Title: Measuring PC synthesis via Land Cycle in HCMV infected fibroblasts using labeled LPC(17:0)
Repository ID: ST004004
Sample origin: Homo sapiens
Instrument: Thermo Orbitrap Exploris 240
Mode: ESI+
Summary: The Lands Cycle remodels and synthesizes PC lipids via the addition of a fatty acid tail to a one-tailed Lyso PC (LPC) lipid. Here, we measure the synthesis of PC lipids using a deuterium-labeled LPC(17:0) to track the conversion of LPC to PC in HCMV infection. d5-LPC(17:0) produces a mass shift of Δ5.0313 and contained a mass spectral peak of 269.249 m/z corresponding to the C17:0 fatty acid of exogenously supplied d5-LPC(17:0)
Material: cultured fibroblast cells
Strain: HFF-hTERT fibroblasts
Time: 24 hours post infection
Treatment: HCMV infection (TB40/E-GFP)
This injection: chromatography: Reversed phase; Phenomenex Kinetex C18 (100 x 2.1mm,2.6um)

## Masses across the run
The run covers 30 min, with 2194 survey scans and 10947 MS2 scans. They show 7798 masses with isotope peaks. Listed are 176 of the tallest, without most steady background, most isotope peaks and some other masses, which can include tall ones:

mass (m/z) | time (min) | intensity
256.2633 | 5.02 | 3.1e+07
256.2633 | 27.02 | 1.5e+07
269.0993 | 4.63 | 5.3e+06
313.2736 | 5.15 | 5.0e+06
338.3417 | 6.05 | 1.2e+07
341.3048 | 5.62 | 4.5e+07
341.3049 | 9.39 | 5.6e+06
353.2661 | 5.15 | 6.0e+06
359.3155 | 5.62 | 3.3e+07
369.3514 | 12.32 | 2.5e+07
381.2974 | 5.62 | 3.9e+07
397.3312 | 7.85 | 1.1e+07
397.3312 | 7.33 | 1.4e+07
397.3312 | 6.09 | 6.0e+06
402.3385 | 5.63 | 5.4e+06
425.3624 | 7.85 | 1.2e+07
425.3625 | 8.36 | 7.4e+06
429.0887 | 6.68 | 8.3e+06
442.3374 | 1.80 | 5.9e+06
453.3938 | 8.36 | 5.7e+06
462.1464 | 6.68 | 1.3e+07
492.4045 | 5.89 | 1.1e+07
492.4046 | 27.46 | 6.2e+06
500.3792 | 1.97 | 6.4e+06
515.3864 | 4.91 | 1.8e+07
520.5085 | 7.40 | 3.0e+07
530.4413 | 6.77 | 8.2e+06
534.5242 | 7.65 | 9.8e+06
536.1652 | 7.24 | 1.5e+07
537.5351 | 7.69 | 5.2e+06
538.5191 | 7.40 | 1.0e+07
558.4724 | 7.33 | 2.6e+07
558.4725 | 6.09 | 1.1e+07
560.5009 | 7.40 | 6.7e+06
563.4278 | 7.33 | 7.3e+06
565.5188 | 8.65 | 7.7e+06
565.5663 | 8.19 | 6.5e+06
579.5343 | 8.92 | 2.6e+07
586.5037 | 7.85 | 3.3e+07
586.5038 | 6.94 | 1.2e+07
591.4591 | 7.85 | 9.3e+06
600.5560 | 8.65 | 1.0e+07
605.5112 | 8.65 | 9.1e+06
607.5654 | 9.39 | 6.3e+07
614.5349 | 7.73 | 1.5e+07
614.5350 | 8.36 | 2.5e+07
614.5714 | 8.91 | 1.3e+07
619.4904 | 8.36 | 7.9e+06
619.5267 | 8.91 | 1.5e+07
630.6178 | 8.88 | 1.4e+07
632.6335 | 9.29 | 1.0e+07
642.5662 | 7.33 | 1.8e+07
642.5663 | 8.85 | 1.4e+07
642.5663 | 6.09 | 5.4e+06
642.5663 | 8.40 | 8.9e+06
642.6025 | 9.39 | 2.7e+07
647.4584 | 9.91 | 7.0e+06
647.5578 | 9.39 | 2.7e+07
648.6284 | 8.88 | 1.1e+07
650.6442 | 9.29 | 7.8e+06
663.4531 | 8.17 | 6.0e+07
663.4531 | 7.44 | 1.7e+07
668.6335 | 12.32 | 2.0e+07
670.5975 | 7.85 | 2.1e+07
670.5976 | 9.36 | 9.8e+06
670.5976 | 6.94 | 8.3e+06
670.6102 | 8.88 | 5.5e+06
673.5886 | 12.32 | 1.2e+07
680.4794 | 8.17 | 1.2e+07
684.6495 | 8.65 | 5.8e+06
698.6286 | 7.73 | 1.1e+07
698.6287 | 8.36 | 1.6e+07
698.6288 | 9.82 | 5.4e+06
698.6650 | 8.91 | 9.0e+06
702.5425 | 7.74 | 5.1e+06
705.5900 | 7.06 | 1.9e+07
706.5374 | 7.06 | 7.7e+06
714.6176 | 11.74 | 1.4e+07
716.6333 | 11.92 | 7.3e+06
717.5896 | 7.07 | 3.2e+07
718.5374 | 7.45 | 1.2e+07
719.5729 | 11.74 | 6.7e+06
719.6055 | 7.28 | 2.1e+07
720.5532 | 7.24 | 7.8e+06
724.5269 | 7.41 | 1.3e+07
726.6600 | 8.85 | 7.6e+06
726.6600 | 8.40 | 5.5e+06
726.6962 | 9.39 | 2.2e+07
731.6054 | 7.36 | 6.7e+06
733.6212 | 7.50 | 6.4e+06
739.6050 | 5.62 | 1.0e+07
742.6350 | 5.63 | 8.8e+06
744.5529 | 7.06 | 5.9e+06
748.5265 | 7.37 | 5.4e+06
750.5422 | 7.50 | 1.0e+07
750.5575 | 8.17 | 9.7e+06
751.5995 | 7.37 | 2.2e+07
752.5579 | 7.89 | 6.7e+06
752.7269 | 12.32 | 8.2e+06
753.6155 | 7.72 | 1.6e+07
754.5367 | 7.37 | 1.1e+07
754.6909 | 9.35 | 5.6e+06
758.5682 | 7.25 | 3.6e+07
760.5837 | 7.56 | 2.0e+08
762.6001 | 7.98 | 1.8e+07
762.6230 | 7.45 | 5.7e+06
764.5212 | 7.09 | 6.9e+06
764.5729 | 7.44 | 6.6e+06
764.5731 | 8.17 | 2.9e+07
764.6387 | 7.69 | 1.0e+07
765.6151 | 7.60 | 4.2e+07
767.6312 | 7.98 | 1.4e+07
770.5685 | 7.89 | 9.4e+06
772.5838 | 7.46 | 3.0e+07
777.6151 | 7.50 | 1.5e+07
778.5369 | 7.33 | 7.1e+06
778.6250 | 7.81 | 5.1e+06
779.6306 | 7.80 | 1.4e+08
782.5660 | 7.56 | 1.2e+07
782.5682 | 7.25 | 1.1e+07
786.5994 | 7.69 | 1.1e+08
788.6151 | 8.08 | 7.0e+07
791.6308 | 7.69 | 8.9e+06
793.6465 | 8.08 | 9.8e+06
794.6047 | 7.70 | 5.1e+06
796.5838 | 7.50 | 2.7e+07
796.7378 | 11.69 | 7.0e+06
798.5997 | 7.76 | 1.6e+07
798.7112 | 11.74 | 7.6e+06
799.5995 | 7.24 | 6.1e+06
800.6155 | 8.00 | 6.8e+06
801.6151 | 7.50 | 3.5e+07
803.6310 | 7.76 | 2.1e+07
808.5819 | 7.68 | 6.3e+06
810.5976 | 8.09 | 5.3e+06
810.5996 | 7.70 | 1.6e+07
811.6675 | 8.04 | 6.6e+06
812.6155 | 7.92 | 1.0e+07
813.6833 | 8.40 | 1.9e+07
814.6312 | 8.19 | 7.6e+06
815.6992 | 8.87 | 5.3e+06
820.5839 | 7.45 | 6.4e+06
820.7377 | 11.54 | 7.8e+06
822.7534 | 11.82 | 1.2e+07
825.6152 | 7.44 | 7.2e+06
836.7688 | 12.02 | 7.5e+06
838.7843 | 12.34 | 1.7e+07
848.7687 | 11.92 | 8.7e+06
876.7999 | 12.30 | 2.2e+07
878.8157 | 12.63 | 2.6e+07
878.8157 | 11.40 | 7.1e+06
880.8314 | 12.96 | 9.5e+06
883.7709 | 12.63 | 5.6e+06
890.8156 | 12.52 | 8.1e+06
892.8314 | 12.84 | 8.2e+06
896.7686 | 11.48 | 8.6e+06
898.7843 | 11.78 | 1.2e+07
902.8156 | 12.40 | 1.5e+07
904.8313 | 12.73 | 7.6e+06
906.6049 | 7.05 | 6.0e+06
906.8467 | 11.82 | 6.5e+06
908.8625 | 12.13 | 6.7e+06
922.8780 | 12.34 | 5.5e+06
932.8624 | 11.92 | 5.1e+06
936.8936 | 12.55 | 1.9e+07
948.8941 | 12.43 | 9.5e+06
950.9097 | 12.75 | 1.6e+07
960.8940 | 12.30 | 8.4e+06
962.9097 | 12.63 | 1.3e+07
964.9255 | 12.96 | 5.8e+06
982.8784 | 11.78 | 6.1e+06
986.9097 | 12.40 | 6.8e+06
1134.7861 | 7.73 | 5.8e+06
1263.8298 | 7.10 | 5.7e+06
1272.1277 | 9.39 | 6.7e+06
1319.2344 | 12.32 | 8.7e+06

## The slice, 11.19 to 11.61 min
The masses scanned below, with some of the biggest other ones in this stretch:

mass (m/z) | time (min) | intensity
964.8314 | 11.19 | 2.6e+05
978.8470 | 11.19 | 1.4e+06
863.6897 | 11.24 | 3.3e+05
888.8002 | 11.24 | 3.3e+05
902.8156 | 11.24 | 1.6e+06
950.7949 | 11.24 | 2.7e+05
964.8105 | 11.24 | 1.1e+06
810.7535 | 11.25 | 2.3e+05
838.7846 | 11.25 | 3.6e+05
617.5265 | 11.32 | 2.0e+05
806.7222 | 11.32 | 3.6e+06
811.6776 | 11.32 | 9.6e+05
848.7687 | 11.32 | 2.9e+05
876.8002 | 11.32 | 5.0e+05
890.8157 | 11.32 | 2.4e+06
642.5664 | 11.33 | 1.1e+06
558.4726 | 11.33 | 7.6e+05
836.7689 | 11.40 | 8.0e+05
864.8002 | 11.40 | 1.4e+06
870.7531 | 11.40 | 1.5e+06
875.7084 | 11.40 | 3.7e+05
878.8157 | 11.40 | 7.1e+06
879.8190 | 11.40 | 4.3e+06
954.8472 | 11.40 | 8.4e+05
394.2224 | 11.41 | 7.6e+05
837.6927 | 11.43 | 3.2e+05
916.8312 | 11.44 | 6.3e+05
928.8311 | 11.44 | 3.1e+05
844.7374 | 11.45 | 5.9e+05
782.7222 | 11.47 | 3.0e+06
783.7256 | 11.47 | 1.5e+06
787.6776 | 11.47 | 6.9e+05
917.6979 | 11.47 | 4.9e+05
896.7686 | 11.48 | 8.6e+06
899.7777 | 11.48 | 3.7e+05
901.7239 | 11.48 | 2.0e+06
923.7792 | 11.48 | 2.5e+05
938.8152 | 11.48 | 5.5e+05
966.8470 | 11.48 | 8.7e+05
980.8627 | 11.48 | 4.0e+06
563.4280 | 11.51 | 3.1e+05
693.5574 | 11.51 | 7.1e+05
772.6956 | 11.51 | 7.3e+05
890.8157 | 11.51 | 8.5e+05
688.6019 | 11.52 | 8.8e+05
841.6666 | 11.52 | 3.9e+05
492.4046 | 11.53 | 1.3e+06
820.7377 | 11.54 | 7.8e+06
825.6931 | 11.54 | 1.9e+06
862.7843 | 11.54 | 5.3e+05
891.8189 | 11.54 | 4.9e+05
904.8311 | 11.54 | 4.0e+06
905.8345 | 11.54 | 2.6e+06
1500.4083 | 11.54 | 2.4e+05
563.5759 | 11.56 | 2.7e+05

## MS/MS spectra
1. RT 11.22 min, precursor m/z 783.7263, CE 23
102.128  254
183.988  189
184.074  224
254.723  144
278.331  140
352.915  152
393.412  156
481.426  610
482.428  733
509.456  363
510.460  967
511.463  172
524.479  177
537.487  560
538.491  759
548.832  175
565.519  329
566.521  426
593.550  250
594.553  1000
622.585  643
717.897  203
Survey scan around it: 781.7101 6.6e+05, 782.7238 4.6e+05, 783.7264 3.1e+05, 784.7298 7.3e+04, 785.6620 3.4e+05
Tentative composition C48H96NO6+. What was isolated is the M+1 isotope of that ion.

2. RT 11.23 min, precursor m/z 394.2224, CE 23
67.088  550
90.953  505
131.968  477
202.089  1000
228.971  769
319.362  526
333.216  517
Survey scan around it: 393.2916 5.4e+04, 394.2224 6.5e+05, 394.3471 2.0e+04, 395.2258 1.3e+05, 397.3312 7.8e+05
Tentative composition C21H32NO6+. A better scan would help confirm this.

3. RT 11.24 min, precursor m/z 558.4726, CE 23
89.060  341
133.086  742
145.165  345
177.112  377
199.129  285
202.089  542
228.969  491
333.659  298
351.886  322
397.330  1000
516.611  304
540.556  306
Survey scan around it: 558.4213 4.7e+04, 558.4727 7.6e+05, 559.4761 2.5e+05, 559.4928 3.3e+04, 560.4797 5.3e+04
Tentative composition C32H64NO6+.

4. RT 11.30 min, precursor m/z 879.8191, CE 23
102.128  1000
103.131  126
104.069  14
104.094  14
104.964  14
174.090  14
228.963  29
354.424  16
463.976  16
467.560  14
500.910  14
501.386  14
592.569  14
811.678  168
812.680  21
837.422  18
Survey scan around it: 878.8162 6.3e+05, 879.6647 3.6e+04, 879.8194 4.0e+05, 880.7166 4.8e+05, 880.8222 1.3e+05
Ion formula C55H108NO6+; adduct and structure open. Likely class: Glycerolipids. What was isolated is the M+1 isotope of that ion.

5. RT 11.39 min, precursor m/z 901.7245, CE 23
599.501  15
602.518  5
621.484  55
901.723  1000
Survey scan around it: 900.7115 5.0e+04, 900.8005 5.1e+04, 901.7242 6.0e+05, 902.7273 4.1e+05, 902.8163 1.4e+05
Tentative composition C57H98NaO6+.
Peaks: m/z 599.501 C37H68NaO4+ | m/z 621.484 C39H66NaO4+ | m/z 901.723 precursor

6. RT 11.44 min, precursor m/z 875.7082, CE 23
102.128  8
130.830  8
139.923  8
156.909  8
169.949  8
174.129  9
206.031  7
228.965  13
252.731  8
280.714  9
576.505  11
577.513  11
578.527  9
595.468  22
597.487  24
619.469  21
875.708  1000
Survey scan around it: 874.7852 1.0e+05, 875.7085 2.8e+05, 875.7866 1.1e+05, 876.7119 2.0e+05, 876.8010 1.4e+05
Tentative composition C55H96NaO6+. A better scan would help confirm this.

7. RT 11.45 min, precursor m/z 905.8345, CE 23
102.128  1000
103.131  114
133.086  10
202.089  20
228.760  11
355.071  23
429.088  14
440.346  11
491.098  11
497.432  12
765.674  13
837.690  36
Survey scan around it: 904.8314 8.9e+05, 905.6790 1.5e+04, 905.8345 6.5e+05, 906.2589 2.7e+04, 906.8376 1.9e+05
Ion formula C57H110NO6+; adduct and structure open. What was isolated is the M+1 isotope of that ion.

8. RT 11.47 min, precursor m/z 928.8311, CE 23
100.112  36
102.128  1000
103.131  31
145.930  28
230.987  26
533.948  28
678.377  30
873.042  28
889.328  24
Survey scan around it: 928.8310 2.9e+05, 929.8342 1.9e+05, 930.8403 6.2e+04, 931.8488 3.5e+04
Tentative composition C59H110NO6+. Likely class: Glycerolipids.

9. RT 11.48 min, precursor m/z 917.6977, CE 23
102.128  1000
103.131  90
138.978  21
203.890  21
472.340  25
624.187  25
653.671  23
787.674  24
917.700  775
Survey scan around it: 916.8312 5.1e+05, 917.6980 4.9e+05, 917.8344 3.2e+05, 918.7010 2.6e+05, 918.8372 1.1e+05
Comes out with scan 5, and the two masses fit one molecule, C57H98O6, as [M+Na]+ there and [M+K]+ here. The ion is then C57H98KO6+.

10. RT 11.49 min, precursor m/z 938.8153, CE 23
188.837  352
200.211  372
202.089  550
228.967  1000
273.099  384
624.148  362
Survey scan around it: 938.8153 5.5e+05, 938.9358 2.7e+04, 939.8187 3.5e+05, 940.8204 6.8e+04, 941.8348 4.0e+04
Tentative composition C60H108NO6+. Much of the strong signal is not assigned to this ion.

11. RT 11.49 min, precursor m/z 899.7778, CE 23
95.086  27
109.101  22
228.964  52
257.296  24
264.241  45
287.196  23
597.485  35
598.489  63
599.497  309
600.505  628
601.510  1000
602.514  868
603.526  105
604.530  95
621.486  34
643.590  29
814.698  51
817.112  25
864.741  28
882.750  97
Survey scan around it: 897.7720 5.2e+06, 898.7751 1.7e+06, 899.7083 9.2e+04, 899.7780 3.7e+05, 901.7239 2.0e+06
Tentative composition C56H103N2O6+. Another ion of the same compound would help confirm this.
Peaks: m/z 599.497 C34H67N2O6+ | m/z 602.514 C38H68NO4+ | m/z 604.530 C38H70NO4+

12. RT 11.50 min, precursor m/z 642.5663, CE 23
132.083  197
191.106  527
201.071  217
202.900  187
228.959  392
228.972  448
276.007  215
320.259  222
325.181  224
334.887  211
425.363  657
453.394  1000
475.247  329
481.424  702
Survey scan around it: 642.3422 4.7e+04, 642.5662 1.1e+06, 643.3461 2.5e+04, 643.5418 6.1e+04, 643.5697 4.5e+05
Tentative composition C38H76NO6+. Likely class: Glycerolipids. A better scan would help confirm this.
Peaks: m/z 191.106 C12H15O2+ | m/z 320.259 C20H34NO2+ | m/z 425.363 C26H49O4+ | m/z 453.394 C28H53O4+ | m/z 481.424 C30H57O4+

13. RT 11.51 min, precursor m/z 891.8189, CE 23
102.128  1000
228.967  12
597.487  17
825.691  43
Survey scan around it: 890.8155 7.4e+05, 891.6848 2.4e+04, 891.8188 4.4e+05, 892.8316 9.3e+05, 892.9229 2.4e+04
Ion formula C56H108NO6+; adduct and structure open. What was isolated is the M+1 isotope of that ion.

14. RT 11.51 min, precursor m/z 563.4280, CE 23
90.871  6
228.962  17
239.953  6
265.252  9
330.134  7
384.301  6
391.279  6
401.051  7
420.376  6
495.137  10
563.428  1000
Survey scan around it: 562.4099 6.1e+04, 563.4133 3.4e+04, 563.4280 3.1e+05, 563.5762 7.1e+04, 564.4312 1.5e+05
Ion formula C32H60NaO6+; adduct and structure open. Another ion of the same compound would help confirm this.

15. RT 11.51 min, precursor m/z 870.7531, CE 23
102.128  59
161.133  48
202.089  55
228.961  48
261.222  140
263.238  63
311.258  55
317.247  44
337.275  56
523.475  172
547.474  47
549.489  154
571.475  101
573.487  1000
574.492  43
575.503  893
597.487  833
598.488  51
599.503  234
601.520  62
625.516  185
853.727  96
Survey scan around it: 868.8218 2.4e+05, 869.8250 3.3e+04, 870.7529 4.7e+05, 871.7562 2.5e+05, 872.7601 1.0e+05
[M+NH4]+ of TG 52:5, C55H96O6 (rule-based lipid annotation).
Peaks: m/z 102.128 C6H16N+ | m/z 161.133 C12H17+ | m/z 261.222 C18H29O+ | m/z 311.258 C19H35O3+ | m/z 317.247 C21H33O2+ | m/z 337.275 C21H37O3+ | m/z 523.475 C36H61NO+• | m/z 549.489 C35H65O4+ | m/z 573.487 C37H65O4+ | m/z 575.503 C37H67O4+ | m/z 597.487 C39H65O4+ | m/z 599.503 C39H67O4+ | m/z 601.520 C39H69O4+ | m/z 853.727 C55H97O6+ (NH3 lost)

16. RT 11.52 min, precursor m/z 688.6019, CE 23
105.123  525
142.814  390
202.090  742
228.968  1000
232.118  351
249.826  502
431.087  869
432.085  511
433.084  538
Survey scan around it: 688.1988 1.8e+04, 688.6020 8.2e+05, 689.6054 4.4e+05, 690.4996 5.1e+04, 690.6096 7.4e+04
Tentative composition C47H78NO2+. Another ion of the same compound would help confirm this. Much of the strong signal is not assigned to this ion.

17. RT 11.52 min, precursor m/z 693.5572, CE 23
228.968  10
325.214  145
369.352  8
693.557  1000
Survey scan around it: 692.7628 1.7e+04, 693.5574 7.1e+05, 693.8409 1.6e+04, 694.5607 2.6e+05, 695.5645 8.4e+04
A weak lead: CE 20:5, C47H74O2, [M+Na]+.
Peaks: m/z 325.214 C20H30NaO2+ | m/z 369.352 C27H45+ | m/z 693.557 precursor

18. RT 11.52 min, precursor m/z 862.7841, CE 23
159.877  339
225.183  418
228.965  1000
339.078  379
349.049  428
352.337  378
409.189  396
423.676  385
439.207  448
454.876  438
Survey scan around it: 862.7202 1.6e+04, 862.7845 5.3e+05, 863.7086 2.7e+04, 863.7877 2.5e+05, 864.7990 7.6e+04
Tentative composition C54H104NO6+. A better scan would help confirm this. Much of the strong signal is not assigned to this ion.

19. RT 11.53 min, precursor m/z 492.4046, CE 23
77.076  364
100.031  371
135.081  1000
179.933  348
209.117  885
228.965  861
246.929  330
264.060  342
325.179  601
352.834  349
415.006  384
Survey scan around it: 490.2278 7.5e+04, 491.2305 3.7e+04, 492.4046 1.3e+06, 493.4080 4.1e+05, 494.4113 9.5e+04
Tentative composition C30H54NO4+. Much of the strong signal is not assigned to this ion.

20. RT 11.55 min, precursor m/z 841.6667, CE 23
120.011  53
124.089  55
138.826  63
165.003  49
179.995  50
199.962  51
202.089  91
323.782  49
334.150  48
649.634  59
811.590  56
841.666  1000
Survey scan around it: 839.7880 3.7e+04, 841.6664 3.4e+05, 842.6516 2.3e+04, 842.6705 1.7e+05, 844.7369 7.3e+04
Ion formula C51H94KO6+; adduct and structure open. Another ion of the same compound would help confirm this.

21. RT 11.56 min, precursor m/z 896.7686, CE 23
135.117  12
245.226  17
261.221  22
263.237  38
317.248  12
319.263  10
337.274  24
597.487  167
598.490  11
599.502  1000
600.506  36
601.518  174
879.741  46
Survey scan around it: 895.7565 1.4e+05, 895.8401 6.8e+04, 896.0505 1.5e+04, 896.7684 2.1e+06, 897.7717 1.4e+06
Appears at about the same time as scan 5, and together they fit one molecule, C57H98O6, as [M+Na]+ there and [M+NH4]+ here. Lipid: TG 54:6 (C57H98O6, [M+NH4]+).
Peaks: m/z 597.487 C39H65O4+ | m/z 599.502 C39H67O4+ | m/z 601.518 C39H69O4+ | m/z 879.741 C57H99O6+ (NH3 lost)

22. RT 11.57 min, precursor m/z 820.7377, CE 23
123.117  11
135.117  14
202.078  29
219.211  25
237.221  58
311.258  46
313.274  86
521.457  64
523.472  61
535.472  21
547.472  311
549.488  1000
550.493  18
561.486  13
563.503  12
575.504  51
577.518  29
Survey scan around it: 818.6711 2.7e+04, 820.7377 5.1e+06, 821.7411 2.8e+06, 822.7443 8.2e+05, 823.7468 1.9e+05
Appears at about the same time as scan 20, and the two masses fit one molecule, C51H94O6, as [M+K]+ there and [M+NH4]+ here. triacylglycerol; TG 48:2; C51H94O6; [M+NH4]+.
Peaks: m/z 237.221 C16H29O+ | m/z 311.258 C19H35O3+ | m/z 313.274 C19H37O3+ | m/z 521.457 C33H61O4+ | m/z 523.472 C33H63O4+ | m/z 547.472 C35H63O4+ | m/z 549.488 C35H65O4+ | m/z 575.504 C37H67O4+

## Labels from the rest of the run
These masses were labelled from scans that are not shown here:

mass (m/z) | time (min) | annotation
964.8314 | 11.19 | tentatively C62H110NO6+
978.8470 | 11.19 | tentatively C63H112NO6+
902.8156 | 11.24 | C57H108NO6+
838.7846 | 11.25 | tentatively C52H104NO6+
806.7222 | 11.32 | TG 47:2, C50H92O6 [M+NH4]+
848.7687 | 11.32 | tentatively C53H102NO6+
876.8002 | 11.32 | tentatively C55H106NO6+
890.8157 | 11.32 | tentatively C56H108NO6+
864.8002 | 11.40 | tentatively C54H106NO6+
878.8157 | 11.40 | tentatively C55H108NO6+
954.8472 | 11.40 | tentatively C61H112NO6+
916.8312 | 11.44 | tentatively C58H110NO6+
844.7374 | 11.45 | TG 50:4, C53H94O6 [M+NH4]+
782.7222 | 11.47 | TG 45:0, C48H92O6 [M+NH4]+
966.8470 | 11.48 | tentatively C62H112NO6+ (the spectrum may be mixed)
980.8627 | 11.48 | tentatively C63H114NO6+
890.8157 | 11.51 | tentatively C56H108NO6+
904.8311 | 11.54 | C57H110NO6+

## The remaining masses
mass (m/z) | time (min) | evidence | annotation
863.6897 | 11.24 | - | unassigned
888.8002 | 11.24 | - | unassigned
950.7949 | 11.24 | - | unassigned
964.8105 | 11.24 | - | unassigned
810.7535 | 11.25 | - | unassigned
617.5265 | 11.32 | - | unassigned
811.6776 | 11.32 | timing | probably [M+Na]+ of the molecule that gives 806.7222 (TG 47:2)
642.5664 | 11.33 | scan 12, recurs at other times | tentatively C38H76NO6+ (perhaps background, or a peak's tail)
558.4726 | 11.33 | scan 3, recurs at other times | tentatively C32H64NO6+ (perhaps background, or a peak's tail)
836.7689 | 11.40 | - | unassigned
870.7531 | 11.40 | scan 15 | TG 52:5, C55H96O6 [M+NH4]+
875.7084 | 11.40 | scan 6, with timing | probably [M+Na]+ of the molecule that gives 870.7531 (TG 52:5)
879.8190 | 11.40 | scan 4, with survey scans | probably an isotope peak of 878.8157
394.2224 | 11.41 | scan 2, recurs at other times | tentatively C21H32NO6+ (perhaps background, or a peak's tail)
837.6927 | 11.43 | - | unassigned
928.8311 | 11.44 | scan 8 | tentatively C59H110NO6+
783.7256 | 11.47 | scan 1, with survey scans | probably an isotope peak of 782.7222
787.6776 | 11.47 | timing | probably [M+Na]+ of the molecule that gives 782.7222 (TG 45:0)
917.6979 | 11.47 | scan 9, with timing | probably [M+K]+ of the molecule that gives 896.7686 (TG 54:6)
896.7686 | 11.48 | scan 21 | TG 54:6, C57H98O6 [M+NH4]+
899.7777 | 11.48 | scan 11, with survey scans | probably an isotope peak of 896.7686, and not the ion that its scan alone suggests
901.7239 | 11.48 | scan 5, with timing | probably [M+Na]+ of the molecule that gives 896.7686 (TG 54:6)
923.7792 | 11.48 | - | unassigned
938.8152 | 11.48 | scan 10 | tentatively C60H108NO6+ (the spectrum may be mixed)
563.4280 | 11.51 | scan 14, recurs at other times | probably C32H60NaO6+ (perhaps background, or a peak's tail)
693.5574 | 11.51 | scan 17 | tentatively CE 20:5, C47H74O2 [M+Na]+
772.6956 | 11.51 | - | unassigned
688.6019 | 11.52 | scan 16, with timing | probably [M+NH4]+ of the molecule that gives 693.5574 (tentatively CE 20:5)
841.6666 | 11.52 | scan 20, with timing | probably [M+K]+ of the molecule that gives 820.7377 (TG 48:2)
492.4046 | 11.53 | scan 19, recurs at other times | tentatively C30H54NO4+ (the spectrum may be mixed) (perhaps background, or a peak's tail)
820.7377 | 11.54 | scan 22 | TG 48:2, C51H94O6 [M+NH4]+
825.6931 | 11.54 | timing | probably [M+Na]+ of the molecule that gives 820.7377 (TG 48:2)
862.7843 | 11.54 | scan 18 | tentatively C54H104NO6+ (the spectrum may be mixed)
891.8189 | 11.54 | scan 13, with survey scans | probably an isotope peak of 890.8157
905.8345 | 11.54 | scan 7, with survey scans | probably an isotope peak of 904.8311
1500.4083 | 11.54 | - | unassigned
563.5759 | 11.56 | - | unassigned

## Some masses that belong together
- At 11.32 min, 2 masses probably come from one molecule, TG 47:2 (C50H92O6): 806.7222 [M+NH4]+ and 811.6776 [M+Na]+.
- At 11.40 min, 2 masses probably come from one molecule, TG 52:5 (C55H96O6): 870.7531 [M+NH4]+ and 875.7084 [M+Na]+.
- At 11.47 min, 2 masses probably come from one molecule, TG 45:0 (C48H92O6): 782.7222 [M+NH4]+ and 787.6776 [M+Na]+.
- At 11.48 min, 3 masses probably come from one molecule, TG 54:6 (C57H98O6): 896.7686 [M+NH4]+, 901.7239 [M+Na]+ and 917.6979 [M+K]+.
- At 11.51 min, 2 masses probably come from one molecule, tentatively CE 20:5 (C47H74O2): 693.5574 [M+Na]+ and 688.6019 [M+NH4]+.
- At 11.54 min, 3 masses probably come from one molecule, TG 48:2 (C51H94O6): 820.7377 [M+NH4]+, 825.6931 [M+Na]+ and 841.6666 [M+K]+.